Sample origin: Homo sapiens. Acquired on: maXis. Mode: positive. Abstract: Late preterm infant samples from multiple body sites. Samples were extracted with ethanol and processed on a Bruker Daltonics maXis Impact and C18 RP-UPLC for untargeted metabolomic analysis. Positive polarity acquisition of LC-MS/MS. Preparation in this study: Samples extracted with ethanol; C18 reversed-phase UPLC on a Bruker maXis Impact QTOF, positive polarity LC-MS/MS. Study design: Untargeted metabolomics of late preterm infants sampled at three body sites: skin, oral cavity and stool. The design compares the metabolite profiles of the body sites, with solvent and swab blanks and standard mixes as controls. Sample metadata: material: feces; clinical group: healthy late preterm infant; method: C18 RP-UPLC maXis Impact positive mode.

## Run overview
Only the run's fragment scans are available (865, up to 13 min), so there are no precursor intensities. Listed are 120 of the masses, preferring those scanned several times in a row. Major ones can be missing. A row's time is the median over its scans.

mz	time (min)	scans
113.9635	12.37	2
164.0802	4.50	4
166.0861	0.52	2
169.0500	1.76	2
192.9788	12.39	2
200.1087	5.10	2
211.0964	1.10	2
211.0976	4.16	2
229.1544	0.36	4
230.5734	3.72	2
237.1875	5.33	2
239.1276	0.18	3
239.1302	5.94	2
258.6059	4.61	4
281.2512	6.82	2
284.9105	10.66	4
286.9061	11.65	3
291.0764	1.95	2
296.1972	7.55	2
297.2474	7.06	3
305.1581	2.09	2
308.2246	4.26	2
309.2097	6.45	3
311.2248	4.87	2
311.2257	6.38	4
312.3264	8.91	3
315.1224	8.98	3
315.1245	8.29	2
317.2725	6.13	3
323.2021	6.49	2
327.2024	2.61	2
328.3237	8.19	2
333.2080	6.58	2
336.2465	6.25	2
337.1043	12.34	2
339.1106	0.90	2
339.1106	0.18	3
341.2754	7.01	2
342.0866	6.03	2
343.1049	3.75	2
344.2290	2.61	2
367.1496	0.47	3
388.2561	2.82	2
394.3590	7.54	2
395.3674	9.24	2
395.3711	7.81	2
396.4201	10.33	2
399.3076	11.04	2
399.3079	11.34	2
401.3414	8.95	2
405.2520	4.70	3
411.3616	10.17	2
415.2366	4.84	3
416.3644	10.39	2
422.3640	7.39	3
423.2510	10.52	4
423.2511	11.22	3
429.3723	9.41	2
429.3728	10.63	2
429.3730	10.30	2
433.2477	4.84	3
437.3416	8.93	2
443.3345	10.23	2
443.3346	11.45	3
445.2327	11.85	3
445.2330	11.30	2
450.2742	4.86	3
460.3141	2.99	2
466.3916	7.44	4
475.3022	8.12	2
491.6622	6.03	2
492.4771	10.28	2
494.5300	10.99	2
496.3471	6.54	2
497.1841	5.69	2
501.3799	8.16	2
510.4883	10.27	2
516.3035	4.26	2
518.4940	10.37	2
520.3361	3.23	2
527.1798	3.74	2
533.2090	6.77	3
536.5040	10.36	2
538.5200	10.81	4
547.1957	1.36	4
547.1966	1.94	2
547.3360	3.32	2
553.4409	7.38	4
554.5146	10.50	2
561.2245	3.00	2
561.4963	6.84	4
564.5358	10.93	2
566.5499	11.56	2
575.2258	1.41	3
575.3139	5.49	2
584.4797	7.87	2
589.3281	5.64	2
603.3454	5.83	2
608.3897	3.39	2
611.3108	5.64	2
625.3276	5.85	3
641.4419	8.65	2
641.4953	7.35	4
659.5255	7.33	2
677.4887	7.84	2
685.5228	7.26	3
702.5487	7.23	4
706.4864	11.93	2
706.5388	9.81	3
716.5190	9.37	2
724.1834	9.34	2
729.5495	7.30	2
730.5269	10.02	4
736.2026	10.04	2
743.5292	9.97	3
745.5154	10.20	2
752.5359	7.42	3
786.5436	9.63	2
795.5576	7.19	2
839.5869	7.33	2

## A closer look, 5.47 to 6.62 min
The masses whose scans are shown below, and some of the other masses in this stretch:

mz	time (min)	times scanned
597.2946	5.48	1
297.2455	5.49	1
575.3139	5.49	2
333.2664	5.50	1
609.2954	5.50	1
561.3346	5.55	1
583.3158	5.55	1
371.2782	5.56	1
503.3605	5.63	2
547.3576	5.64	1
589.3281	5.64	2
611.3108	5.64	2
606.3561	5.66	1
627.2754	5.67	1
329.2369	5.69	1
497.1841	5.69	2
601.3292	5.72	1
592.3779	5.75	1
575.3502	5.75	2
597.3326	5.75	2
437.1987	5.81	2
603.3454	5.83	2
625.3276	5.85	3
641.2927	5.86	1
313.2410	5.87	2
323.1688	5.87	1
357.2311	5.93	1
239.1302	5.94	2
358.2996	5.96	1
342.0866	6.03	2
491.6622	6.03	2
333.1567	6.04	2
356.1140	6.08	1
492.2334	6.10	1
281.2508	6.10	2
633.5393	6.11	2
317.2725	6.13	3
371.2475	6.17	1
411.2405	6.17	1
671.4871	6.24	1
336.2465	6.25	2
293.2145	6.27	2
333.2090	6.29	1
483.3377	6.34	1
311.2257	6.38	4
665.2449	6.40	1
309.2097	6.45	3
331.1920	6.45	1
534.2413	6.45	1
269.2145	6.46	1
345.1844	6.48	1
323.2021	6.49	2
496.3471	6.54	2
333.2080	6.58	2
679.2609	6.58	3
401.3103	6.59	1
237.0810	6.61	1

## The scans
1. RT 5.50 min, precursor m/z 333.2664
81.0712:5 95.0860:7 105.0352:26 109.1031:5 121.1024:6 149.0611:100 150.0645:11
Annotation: C18H37O5+; most likely C18H36O5 as [M+H]+. No structure assigned.

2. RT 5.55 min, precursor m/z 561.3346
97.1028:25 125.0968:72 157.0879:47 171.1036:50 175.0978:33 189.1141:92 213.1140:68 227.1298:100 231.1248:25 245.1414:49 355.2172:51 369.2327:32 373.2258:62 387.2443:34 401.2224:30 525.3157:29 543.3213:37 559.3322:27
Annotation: Ion formula probably C28H49O11+.
Peaks: 543.3213 = C28H47O10+ | 401.2224 = C20H33O8+ | 373.2258 = C19H33O7+ | 245.1414 = C12H21O5+ | 231.1248 = C11H19O5+ | 227.1298 = C12H19O4+ | 213.1140 = C11H17O4+ | 189.1141 = C9H17O4+ | 175.0978 = C8H15O4+ | 171.1036 = C9H15O3+ | 157.0879 = C8H13O3+ | 125.0968 = C8H13O+ | 97.1028 = C7H13+

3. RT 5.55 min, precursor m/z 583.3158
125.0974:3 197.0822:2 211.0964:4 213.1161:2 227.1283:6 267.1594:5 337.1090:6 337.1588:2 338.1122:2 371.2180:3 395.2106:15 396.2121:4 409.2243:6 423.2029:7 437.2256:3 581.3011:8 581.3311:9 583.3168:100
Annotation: C28H48NaO11+; most likely C28H48O11 as [M+Na]+. No structure assigned. Confidence 0.74.
Peaks: 583.3168 = precursor | 423.2029 = C20H32NaO8+ | 395.2106 = C21H31O7+ | 371.2180 = C21H32NaO4+ | 337.1090 = C11H22NaO10+ | 197.0822 = C10H13O4+ | 125.0974 = C8H13O+

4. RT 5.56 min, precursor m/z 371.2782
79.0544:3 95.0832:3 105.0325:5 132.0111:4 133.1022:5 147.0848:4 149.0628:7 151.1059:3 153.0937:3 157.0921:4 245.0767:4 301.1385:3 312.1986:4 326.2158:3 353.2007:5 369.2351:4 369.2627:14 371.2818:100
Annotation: Ion formula probably C21H39O5+. A better scan would help confirm this.

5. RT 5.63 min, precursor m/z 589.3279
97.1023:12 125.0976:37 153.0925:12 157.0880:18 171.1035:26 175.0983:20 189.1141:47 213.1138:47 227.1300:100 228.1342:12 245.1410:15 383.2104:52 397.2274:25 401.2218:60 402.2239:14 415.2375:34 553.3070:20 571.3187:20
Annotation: Ion formula probably C29H49O12+. This ion alone may not settle the call. Confidence 0.81.
Peaks: 571.3187 = C29H47O11+ | 553.3070 = C29H45O10+ | 415.2375 = C21H35O8+ | 401.2218 = C20H33O8+ | 397.2274 = C21H33O7+ | 383.2104 = C20H31O7+ | 245.1410 = C12H21O5+ | 227.1300 = C12H19O4+ | 213.1138 = C11H17O4+ | 189.1141 = C9H17O4+ | 175.0983 = C8H15O4+ | 171.1035 = C9H15O3+ | 157.0880 = C8H13O3+ | 153.0925 = C9H13O2+ | 125.0976 = C8H13O+ | 97.1023 = C7H13+

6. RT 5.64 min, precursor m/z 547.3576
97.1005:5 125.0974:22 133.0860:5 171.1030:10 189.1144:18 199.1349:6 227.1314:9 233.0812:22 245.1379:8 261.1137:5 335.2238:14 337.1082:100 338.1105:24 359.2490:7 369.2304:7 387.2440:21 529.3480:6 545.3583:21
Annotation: By mass alone: 97.1005 C7H13+. Ranked ion formulas (unconfirmed): C34H47N2O4+, score 0.15.

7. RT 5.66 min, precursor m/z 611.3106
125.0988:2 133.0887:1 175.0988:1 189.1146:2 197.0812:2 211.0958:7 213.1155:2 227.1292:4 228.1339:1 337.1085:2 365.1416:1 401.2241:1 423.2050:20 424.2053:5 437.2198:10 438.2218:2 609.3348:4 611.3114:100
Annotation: Ion formula probably C29H48NaO12+.
Peaks: 611.3114 = precursor | 337.1085 = C11H22NaO10+ | 227.1292 = C12H19O4+ | 189.1146 = C9H17O4+ | 175.0988 = C8H15O4+

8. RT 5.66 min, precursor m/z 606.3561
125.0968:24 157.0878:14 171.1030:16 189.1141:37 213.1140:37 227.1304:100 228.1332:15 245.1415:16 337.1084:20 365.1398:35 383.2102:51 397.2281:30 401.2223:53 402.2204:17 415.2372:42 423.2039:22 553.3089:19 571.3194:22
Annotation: Ion formula probably C29H52NO12+. A better scan would help confirm this. Confidence 0.76.
Peaks: 571.3194 = C29H47O11+ | 415.2372 = C21H35O8+ | 401.2223 = C20H33O8+ | 383.2102 = C20H31O7+ | 227.1304 = C12H19O4+ | 213.1140 = C11H17O4+ | 189.1141 = C9H17O4+ | 171.1030 = C9H15O3+ | 157.0878 = C8H13O3+ | 125.0968 = C8H13O+

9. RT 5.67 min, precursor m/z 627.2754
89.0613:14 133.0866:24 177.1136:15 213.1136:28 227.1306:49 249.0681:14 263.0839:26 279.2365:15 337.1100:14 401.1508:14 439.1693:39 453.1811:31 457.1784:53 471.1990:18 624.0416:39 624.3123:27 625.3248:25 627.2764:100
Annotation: By mass alone: 89.0613 C4H9O2+.

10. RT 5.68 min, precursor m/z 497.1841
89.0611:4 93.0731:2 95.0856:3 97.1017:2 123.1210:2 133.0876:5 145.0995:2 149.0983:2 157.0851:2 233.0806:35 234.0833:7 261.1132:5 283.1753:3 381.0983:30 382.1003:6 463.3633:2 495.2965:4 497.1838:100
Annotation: Ion formula probably C25H30NaO9+. A better scan would help confirm this. Confidence 0.69.
Peaks: 497.1838 = precursor | 381.0983 = C19H18NaO7+ | 149.0983 = C10H13O+ | 133.0876 = C6H13O3+ | 97.1017 = C7H13+ | 95.0856 = C7H11+ | 89.0611 = C4H9O2+

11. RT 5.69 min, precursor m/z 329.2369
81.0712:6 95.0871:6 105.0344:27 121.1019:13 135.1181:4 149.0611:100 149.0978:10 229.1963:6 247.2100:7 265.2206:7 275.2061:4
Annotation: Ion formula probably C18H33O5+. This ion alone may not settle the call. Confidence 0.87.
Peaks: 229.1963 = C17H25+ | 149.0978 = C10H13O+ | 149.0611 = C9H9O2+ | 135.1181 = C10H15+ | 121.1019 = C9H13+ | 105.0344 = C7H5O+ | 95.0871 = C7H11+ | 81.0712 = C6H9+

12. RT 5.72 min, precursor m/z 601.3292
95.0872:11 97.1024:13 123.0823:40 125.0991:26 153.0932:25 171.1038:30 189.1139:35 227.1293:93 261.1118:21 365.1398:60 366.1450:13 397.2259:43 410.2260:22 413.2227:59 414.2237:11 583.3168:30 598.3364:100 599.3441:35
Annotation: C30H49O12+; most likely C30H48O12 as [M+H]+. No structure assigned. A better scan would help confirm this. Confidence 0.72.
Peaks: 583.3168 = C30H47O11+ | 413.2227 = C21H33O8+ | 397.2259 = C21H33O7+ | 261.1118 = C15H17O4+ | 227.1293 = C12H19O4+ | 189.1139 = C9H17O4+ | 171.1038 = C9H15O3+ | 153.0932 = C9H13O2+ | 123.0823 = C8H11O+ | 97.1024 = C7H13+ | 95.0872 = C7H11+

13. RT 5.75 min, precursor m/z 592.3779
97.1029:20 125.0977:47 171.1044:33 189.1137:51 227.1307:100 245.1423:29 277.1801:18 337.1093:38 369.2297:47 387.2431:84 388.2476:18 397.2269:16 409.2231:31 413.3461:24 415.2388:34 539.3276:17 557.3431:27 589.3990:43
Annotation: Ion formula probably C29H54NO11+. A better scan would help confirm this. Confidence 0.82.
Peaks: 539.3276 = C29H47O9+ | 413.3461 = C28H45O2+ | 387.2431 = C20H35O7+ | 369.2297 = C20H33O6+ | 277.1801 = C17H25O3+ | 189.1137 = C9H17O4+ | 125.0977 = C8H13O+ | 97.1029 = C7H13+

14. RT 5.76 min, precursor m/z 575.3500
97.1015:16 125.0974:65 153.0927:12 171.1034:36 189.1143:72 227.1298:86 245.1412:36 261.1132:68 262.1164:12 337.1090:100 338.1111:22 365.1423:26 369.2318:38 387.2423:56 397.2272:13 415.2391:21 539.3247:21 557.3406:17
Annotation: Ion formula probably C29H51O11+. A better scan would help confirm this. Confidence 0.67.
Peaks: 539.3247 = C29H47O9+ | 397.2272 = C21H33O7+ | 387.2423 = C20H35O7+ | 369.2318 = C20H33O6+ | 365.1423 = C15H25O10+ | 261.1132 = C15H17O4+ | 245.1412 = C12H21O5+ | 227.1298 = C12H19O4+ | 189.1143 = C9H17O4+ | 171.1034 = C9H15O3+ | 153.0927 = C9H13O2+ | 125.0974 = C8H13O+ | 97.1015 = C7H13+

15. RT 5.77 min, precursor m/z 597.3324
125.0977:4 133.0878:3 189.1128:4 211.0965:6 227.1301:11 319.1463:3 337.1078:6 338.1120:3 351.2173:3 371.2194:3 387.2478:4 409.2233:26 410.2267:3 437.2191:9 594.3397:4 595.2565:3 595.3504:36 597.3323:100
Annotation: Ion formula C29H50NaO11+; adduct and structure open. Confidence 0.93. Likely class: Glycerolipids. A better scan would help confirm this.
Peaks: 597.3323 = precursor | 437.2191 = C21H34NaO8+ | 387.2478 = C22H36NaO4+ | 371.2194 = C21H32NaO4+ | 337.1078 = C11H22NaO10+ | 227.1301 = C12H19O4+ | 189.1128 = C9H17O4+ | 133.0878 = C6H13O3+ | 125.0977 = C8H13O+

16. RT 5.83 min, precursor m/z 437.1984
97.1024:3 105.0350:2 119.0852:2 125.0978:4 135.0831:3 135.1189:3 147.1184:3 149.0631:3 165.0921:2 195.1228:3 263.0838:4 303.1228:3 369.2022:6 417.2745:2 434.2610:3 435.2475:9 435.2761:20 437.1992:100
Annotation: Ion formula probably C24H30NaO6+. A better scan would help confirm this.

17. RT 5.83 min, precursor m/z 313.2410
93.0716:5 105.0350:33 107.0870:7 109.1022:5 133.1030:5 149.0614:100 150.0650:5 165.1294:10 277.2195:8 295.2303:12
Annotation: C18H33O4+; most likely C18H32O4 as [M+H]+. No structure assigned. Confidence 0.72.
Peaks: 295.2303 = C18H31O3+ | 277.2195 = C18H29O2+ | 165.1294 = C11H17O+ | 149.0614 = C9H9O2+ | 133.1030 = C10H13+ | 109.1022 = C8H13+ | 107.0870 = C8H11+ | 105.0350 = C7H5O+ | 93.0716 = C7H9+

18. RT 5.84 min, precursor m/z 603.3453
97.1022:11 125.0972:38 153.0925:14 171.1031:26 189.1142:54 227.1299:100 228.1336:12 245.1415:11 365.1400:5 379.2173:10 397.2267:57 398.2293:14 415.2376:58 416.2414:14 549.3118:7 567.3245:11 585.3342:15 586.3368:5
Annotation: Ion formula probably C30H51O12+.
Peaks: 585.3342 = C30H49O11+ | 567.3245 = C30H47O10+ | 549.3118 = C30H45O9+ | 415.2376 = C21H35O8+ | 397.2267 = C21H33O7+ | 245.1415 = C12H21O5+ | 227.1299 = C12H19O4+ | 189.1142 = C9H17O4+ | 171.1031 = C9H15O3+ | 153.0925 = C9H13O2+ | 125.0972 = C8H13O+ | 97.1022 = C7H13+

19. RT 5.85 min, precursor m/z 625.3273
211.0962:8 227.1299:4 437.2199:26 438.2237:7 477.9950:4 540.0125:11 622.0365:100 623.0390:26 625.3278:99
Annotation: Ion formula probably C30H50NaO12+. A better scan would help confirm this. Some main peaks are unassigned, so the spectrum may be mixed.

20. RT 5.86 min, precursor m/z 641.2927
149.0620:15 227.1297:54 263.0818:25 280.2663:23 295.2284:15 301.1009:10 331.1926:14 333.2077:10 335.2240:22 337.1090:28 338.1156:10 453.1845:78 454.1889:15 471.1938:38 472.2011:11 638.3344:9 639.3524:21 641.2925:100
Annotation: Ion formula probably C30H50KO12+.
Peaks: 641.2925 = precursor | 453.1845 = C21H34KO8+ | 335.2240 = C20H31O4+ | 333.2077 = C20H29O4+ | 295.2284 = C18H31O3+ | 263.0818 = C16H16KO+ | 227.1297 = C12H19O4+ | 149.0620 = C9H9O2+

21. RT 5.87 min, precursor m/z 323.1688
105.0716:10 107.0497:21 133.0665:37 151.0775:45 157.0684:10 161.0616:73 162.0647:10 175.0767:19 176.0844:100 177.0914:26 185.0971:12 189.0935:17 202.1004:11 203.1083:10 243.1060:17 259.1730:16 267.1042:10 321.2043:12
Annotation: Ion formula probably C21H23O3+. A better scan would help confirm this. Confidence 0.79.
Peaks: 267.1042 = C17H15O3+ | 203.1083 = C13H15O2+ | 189.0935 = C12H13O2+ | 185.0971 = C13H13O+ | 177.0914 = C11H13O2+ | 175.0767 = C11H11O2+ | 161.0616 = C10H9O2+ | 151.0775 = C9H11O2+ | 133.0665 = C9H9O+ | 107.0497 = C7H7O+ | 105.0716 = C8H9+

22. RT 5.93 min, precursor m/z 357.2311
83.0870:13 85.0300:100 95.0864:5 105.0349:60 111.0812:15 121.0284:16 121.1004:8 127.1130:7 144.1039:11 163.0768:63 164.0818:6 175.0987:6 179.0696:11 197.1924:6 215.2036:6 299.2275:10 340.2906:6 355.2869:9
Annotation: By mass alone: 144.1039 C7H14NO2+, 95.0864 C7H11+, 85.0300 C4H5O2+, 83.0870 C6H11+.

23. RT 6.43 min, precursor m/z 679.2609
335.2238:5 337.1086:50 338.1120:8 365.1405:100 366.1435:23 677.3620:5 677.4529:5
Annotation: Ion formula probably C38H40NaO10+. This ion alone may not settle the call. Confidence 0.64.

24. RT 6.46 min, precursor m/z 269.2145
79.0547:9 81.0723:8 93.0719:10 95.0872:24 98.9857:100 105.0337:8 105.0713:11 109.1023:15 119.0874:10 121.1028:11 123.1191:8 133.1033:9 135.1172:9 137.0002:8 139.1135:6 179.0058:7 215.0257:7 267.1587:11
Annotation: By mass alone: 121.1028 C9H13+, 109.1023 C8H13+, 95.0872 C7H11+, 93.0719 C7H9+.

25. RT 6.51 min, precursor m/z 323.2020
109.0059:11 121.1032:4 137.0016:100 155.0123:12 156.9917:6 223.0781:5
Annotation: [M+H]+ of C15H31O5P; best candidate, uncertain: butyl 3-dibutoxyphosphorylpropanoate, CCCCOC(=O)CCP(=O)(OCCCC)OCCCC. Confidence 0.69.
Candidates for C15H31O5P [M+H]+, with the chance of each: butyl 3-dibutoxyphosphorylpropanoate, CCCCOC(=O)CCP(=O)(OCCCC)OCCCC: 0.69 | none of these: 0.31
Peaks: 137.0016 = C3H6O4P+ | 121.1032 = C9H13+ | 109.0059 = C2H6O3P+

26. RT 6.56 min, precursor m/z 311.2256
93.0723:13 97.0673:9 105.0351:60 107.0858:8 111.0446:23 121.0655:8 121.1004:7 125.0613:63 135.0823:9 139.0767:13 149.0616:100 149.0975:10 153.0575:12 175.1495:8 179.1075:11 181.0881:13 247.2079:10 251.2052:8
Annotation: Ion formula probably C18H31O4+. A better scan would help confirm this. Confidence 0.75.
Peaks: 247.2079 = C17H27O+ | 181.0881 = C10H13O3+ | 179.1075 = C11H15O2+ | 175.1495 = C13H19+ | 149.0975 = C10H13O+ | 149.0616 = C9H9O2+ | 139.0767 = C8H11O2+ | 135.0823 = C9H11O+ | 125.0613 = C7H9O2+ | 121.1004 = C9H13+ | 121.0655 = C8H9O+ | 111.0446 = C6H7O2+ | 107.0858 = C8H11+ | 105.0351 = C7H5O+

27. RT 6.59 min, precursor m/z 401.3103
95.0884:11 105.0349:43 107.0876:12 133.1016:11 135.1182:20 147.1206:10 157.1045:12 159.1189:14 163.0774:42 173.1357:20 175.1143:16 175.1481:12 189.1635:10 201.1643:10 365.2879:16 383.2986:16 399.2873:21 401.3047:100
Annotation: Ion formula probably C26H41O3+. A better scan would help confirm this. Confidence 0.80.
Candidates for C26H40O3 [M+H]+, with the chance of each: Inecalcitol, CC(CC#CC(C)(C)O)C1CCC2C(=CC=C3CC(O)CC(O)C3)CCCC21C: 0.08 | COC(=O)C=CCC(C)C1CCC2C3CC=C4CC(O)CCC4(C)C3CCC12C: 0.03 | none of these: 0.89
Peaks: 401.3047 = precursor | 383.2986 = C26H39O2+ | 365.2879 = C26H37O+ | 201.1643 = C15H21+ | 189.1635 = C14H21+ | 175.1481 = C13H19+ | 175.1143 = C12H15O+ | 163.0774 = C10H11O2+ | 159.1189 = C12H15+ | 135.1182 = C10H15+ | 133.1016 = C10H13+ | 107.0876 = C8H11+ | 105.0349 = C7H5O+

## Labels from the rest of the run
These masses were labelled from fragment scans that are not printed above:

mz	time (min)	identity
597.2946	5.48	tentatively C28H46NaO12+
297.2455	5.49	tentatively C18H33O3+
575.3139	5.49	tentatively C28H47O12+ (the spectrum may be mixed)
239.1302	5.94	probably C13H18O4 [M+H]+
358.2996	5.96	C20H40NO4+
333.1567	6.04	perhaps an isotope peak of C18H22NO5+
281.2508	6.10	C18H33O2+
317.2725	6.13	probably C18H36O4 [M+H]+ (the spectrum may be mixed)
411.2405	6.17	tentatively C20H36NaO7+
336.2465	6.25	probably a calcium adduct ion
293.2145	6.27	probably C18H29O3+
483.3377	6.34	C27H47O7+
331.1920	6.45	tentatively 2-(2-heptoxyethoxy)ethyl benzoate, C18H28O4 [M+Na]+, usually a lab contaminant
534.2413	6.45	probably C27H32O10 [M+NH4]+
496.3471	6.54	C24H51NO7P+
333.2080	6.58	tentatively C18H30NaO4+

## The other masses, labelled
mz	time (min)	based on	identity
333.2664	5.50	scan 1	probably C18H36O5 [M+H]+
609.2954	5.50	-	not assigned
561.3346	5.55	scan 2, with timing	probably [M+H]+ of the molecule that gives 583.3158 (C28H48O11)
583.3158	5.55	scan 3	probably C28H48O11 [M+Na]+
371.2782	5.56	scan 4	tentatively C21H39O5+
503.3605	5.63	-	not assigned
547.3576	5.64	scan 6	not assigned
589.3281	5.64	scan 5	tentatively C29H49O12+
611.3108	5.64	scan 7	tentatively C29H48NaO12+
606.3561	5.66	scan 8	tentatively C29H52NO12+
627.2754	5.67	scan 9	not assigned
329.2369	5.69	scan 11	tentatively C18H33O5+
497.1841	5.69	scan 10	tentatively C25H30NaO9+
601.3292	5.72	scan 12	probably C30H48O12 [M+H]+
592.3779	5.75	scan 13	tentatively C29H54NO11+
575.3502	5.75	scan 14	tentatively C29H51O11+
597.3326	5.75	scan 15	probably C29H50NaO11+
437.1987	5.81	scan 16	tentatively C24H30NaO6+
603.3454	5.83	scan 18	tentatively C30H51O12+
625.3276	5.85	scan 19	tentatively C30H50NaO12+ (the spectrum may be mixed)
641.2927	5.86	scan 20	tentatively C30H50KO12+
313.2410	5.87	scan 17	probably C18H32O4 [M+H]+
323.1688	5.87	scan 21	tentatively C21H23O3+
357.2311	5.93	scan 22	not assigned
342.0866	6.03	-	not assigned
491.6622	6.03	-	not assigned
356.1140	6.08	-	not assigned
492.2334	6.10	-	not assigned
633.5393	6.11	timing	probably [2M+H]+ of the molecule that gives 317.2725 (C18H36O4)
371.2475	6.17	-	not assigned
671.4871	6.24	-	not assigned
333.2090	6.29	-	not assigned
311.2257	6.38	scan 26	tentatively C18H31O4+
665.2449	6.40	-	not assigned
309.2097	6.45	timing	probably [M+H]+ of the molecule that gives 331.1920 (tentatively 2-(2-heptoxyethoxy)ethyl benzoate), usually a lab contaminant
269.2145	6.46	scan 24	not assigned
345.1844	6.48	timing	probably [M+Na]+ of the molecule that gives 323.2021 (tentatively butyl 3-dibutoxyphosphorylpropanoate), usually a lab contaminant
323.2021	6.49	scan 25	tentatively butyl 3-dibutoxyphosphorylpropanoate, C15H31O5P [M+H]+, usually a lab contaminant
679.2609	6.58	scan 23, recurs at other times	tentatively C38H40NaO10+ (perhaps background, or a peak's tail)
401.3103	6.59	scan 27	tentatively C26H41O3+
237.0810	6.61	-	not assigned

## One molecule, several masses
- At 5.55 min, 2 masses probably come from one molecule, C28H48O11: 583.3158 [M+Na]+ and 561.3346 [M+H]+.
- At 6.13 min, 2 masses probably come from one molecule, C18H36O4: 317.2725 [M+H]+ and 633.5393 [2M+H]+.
- At 6.45 min, 2 masses probably come from one molecule, tentatively 2-(2-heptoxyethoxy)ethyl benzoate (C18H28O4), usually a lab contaminant: 331.1920 [M+Na]+ and 309.2097 [M+H]+.
- At 6.49 min, 2 masses probably come from one molecule, tentatively butyl 3-dibutoxyphosphorylpropanoate (C15H31O5P), usually a lab contaminant: 323.2021 [M+H]+ and 345.1844 [M+Na]+.